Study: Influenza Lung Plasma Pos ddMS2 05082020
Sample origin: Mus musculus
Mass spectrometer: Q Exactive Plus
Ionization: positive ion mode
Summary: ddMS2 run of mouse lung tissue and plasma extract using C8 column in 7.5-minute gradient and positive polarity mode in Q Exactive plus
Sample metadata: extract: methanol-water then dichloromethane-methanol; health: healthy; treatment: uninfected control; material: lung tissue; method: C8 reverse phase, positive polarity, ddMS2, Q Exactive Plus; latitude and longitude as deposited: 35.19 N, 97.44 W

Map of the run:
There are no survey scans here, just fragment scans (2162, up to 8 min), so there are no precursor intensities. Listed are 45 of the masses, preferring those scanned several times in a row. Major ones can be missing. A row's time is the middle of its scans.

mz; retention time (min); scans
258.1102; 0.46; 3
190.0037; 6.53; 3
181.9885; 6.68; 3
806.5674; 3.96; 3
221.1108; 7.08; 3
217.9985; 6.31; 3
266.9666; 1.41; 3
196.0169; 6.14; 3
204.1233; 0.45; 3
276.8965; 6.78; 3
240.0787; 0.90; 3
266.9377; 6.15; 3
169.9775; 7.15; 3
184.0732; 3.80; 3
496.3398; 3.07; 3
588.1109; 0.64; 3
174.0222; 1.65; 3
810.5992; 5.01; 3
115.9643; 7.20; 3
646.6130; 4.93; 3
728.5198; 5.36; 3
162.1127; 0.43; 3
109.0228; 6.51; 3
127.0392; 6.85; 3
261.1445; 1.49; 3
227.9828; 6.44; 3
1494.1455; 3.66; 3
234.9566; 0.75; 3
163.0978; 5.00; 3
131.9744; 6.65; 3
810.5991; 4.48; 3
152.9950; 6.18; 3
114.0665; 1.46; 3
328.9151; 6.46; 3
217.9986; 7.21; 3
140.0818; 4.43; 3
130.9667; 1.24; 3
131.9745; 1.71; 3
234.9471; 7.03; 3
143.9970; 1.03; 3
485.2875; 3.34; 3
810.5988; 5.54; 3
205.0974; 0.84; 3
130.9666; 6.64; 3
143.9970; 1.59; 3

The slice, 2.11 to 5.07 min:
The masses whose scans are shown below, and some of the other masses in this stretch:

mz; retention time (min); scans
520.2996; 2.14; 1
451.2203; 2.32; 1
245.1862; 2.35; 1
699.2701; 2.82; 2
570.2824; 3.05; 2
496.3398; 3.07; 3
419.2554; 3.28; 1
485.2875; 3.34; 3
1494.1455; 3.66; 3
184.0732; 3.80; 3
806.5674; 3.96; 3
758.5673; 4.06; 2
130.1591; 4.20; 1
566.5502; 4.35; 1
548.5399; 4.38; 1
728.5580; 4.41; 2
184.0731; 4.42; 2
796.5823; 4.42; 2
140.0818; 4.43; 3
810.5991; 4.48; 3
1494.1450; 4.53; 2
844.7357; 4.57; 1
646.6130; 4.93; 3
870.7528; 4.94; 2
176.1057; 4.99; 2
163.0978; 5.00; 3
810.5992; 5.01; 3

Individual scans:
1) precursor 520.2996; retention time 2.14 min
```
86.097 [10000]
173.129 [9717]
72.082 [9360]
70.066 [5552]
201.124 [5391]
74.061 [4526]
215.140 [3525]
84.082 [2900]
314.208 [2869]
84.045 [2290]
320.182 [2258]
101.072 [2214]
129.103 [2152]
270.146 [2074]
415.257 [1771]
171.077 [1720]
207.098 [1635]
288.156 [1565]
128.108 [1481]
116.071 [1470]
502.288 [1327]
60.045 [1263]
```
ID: Likely formula C22H41N5O9 ([M+H]+, ion C22H42N5O9+). Confidence 0.97.
Fragment ions:
  m/z 60.045 C2H6NO+
  m/z 70.066 C4H8N+
  m/z 72.082 C4H10N+
  m/z 74.061 C3H8NO+
  m/z 84.045 C4H6NO+
  m/z 84.082 C5H10N+
  m/z 86.097 C5H12N+
  m/z 101.072 C4H9N2O+
  m/z 116.071 C5H10NO2+
  m/z 128.108 C7H14NO+
  m/z 129.103 C6H13N2O+
  m/z 171.077 C7H11N2O3+
  m/z 173.129 C8H17N2O2+
  m/z 201.124 C9H17N2O3+
  m/z 207.098 C7H15N2O5+
  m/z 215.140 C10H19N2O3+
  m/z 270.146 C12H20N3O4+
  m/z 288.156 C12H22N3O5+
  m/z 314.208 C15H28N3O4+
  m/z 415.257 C19H35N4O6+ (C3H7NO3 lost)
  m/z 502.288 C22H40N5O8+ (H2O lost)

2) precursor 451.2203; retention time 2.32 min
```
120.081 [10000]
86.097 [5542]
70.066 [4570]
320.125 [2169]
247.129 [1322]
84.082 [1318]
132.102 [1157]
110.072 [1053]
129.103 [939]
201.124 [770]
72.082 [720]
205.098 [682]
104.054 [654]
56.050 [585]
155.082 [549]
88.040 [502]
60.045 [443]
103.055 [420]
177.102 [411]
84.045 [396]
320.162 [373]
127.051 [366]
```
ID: Likely formula C21H30N4O7 ([M+H]+, ion C21H31N4O7+). Confidence 0.97.
Structure candidates for C21H30N4O7 [M+H]+, most likely first:
  0.12 CCC(C)C(NC(=O)C(CC(=O)O)NC(=O)CNC(=O)C(N)Cc1ccccc1)C(=O)O (in silico)
  0.03 CC(C)CC(NC(=O)C(CC(=O)O)NC(=O)CNC(=O)C(N)Cc1ccccc1)C(=O)O (in silico)
  0.85 something else
Fragment ions:
  m/z 56.050 C3H6N+
  m/z 60.045 C2H6NO+
  m/z 70.066 C4H8N+
  m/z 72.082 C4H10N+
  m/z 84.082 C5H10N+
  m/z 86.097 C5H12N+
  m/z 88.040 C3H6NO2+
  m/z 103.055 C8H7+
  m/z 110.072 C5H8N3+
  m/z 120.081 C8H10N+
  m/z 129.103 C6H13N2O+
  m/z 132.102 C6H14NO2+
  m/z 155.082 C7H11N2O2+
  m/z 201.124 C9H17N2O3+
  m/z 205.098 C11H13N2O2+
  m/z 320.125 C15H18N3O5+ (C6H13NO2 lost)

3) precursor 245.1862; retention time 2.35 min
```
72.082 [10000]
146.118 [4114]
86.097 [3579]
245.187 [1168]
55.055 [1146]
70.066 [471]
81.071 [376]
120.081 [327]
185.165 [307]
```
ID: Likely formula C12H24N2O3 ([M+H]+, ion C12H25N2O3+). Confidence 0.97.
Fragment ions:
  m/z 55.055 C4H7+ (C8H18N2O3 lost)
  m/z 70.066 C4H8N+ (C8H17NO3 lost)
  m/z 72.082 C4H10N+ (C8H15NO3 lost)
  m/z 86.097 C5H12N+ (C7H13NO3 lost)
  m/z 146.118 C7H16NO2+ (C5H9NO lost)
  m/z 245.187 C12H25N2O3+ (precursor)

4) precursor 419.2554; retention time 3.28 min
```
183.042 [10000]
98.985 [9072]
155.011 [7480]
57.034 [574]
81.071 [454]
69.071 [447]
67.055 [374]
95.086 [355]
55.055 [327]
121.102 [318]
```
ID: Ion formula C21H40O6P+; adduct and structure open. Another ion of the same compound would help confirm this. Confidence 0.93.
Fragment ions:
  m/z 57.034 C3H5O+
  m/z 69.071 C5H9+
  m/z 81.071 C6H9+
  m/z 98.985 H4O4P+
  m/z 155.011 C3H8O5P+
  m/z 183.042 C5H12O5P+

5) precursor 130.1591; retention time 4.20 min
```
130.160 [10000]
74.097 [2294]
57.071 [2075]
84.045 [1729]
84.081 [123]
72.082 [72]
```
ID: Ion formula C8H20N+; adduct and structure open. Confidence 1.00.
Fragment ions:
  m/z 57.071 C4H9+ (C4H11N lost)
  m/z 74.097 C4H12N+ (C4H8 lost)
  m/z 130.160 C8H20N+ (precursor)

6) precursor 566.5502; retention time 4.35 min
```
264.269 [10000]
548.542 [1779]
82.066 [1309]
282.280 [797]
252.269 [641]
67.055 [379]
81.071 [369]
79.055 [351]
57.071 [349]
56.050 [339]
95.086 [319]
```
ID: The fragments point to ceramide: Cer 18:1;O2/18:0, C36H71NO3, [M+H]+.
Fragment ions:
  m/z 82.066 C5H8N+
  m/z 252.269 C17H34N+
  m/z 264.269 C18H34N+
  m/z 282.280 C18H36NO+
  m/z 548.542 C36H70NO2+ (H2O lost)

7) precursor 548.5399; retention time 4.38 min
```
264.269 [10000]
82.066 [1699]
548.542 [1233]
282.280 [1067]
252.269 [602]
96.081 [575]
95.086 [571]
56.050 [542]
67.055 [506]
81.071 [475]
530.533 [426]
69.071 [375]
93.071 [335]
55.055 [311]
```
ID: Appears at about the same time as scan 6, and the two masses fit one molecule, C36H71NO3, as [M+H]+ there and [M+H-H2O]+ here. That would make the ion C36H70NO2+.
Fragment ions:
  m/z 56.050 C3H6N+
  m/z 67.055 C5H7+
  m/z 81.071 C6H9+
  m/z 82.066 C5H8N+
  m/z 95.086 C7H11+
  m/z 96.081 C6H10N+
  m/z 264.269 C18H34N+
  m/z 282.280 C18H36NO+
  m/z 530.533 C36H68NO+ (H2O lost)
  m/z 548.542 C36H70NO2+ (precursor)

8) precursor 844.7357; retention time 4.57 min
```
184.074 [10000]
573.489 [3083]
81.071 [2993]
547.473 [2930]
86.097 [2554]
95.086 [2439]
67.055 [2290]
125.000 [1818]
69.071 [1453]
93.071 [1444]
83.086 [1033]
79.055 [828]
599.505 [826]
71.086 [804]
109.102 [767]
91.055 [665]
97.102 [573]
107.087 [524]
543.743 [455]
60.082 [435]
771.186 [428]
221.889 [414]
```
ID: Precursor ion composition C53H98NO6+; no structure assigned.
Fragment ions:
  m/z 60.082 C3H10N+
  m/z 67.055 C5H7+
  m/z 69.071 C5H9+
  m/z 71.086 C5H11+
  m/z 79.055 C6H7+
  m/z 81.071 C6H9+
  m/z 83.086 C6H11+
  m/z 86.097 C5H12N+
  m/z 91.055 C7H7+
  m/z 93.071 C7H9+
  m/z 95.086 C7H11+
  m/z 97.102 C7H13+
  m/z 107.087 C8H11+
  m/z 109.102 C8H13+
  m/z 547.473 C35H63O4+
  m/z 573.489 C37H65O4+
  m/z 599.505 C39H67O4+

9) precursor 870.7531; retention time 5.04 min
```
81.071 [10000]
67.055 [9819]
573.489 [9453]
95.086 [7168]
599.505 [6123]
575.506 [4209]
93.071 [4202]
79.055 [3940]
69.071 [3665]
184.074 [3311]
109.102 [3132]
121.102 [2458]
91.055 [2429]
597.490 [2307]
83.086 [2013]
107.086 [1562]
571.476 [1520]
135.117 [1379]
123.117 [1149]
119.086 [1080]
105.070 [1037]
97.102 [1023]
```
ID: Lipid: TG 52:5 (C55H96O6, [M+NH4]+).
Fragment ions:
  m/z 67.055 C5H7+
  m/z 69.071 C5H9+
  m/z 79.055 C6H7+
  m/z 81.071 C6H9+
  m/z 83.086 C6H11+
  m/z 91.055 C7H7+
  m/z 93.071 C7H9+
  m/z 95.086 C7H11+
  m/z 97.102 C7H13+
  m/z 105.070 C8H9+
  m/z 107.086 C8H11+
  m/z 109.102 C8H13+
  m/z 119.086 C9H11+
  m/z 121.102 C9H13+
  m/z 123.117 C9H15+
  m/z 135.117 C10H15+
  m/z 571.476 C37H63O4+
  m/z 573.489 C37H65O4+
  m/z 575.506 C37H67O4+
  m/z 597.490 C39H65O4+
  m/z 599.505 C39H67O4+

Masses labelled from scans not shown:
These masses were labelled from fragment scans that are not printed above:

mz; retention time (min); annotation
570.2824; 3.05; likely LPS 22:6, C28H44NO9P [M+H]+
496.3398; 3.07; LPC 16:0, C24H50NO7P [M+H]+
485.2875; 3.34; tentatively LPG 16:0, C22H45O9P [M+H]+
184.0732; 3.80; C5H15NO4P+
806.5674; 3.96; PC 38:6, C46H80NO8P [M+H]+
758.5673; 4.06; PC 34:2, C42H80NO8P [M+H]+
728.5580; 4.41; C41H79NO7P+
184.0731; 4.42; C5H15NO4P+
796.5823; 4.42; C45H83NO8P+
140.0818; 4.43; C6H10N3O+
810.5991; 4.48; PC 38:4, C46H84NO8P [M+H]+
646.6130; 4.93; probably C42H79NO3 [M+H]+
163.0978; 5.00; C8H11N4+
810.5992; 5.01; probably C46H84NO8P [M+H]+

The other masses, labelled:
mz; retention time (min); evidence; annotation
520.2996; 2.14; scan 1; probably C22H41N5O9 [M+H]+
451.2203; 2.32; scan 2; probably C21H30N4O7 [M+H]+
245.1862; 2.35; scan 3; probably C12H24N2O3 [M+H]+
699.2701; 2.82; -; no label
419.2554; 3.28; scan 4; probably C21H40O6P+
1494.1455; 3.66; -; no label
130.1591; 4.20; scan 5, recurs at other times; C8H20N+ (perhaps background, or a peak's tail)
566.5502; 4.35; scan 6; Cer 18:1;O2/18:0, C36H71NO3 [M+H]+
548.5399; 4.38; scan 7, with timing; probably [M+H-H2O]+ of the molecule that gives 566.5502 (Cer 18:1;O2/18:0)
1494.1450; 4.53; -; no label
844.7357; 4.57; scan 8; C53H98NO6+
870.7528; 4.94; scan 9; TG 52:5, C55H96O6 [M+NH4]+
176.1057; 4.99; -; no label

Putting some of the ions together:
- At 4.35 min, 2 masses probably come from one molecule, Cer 18:1;O2/18:0 (C36H71NO3): 566.5502 [M+H]+ and 548.5399 [M+H-H2O]+.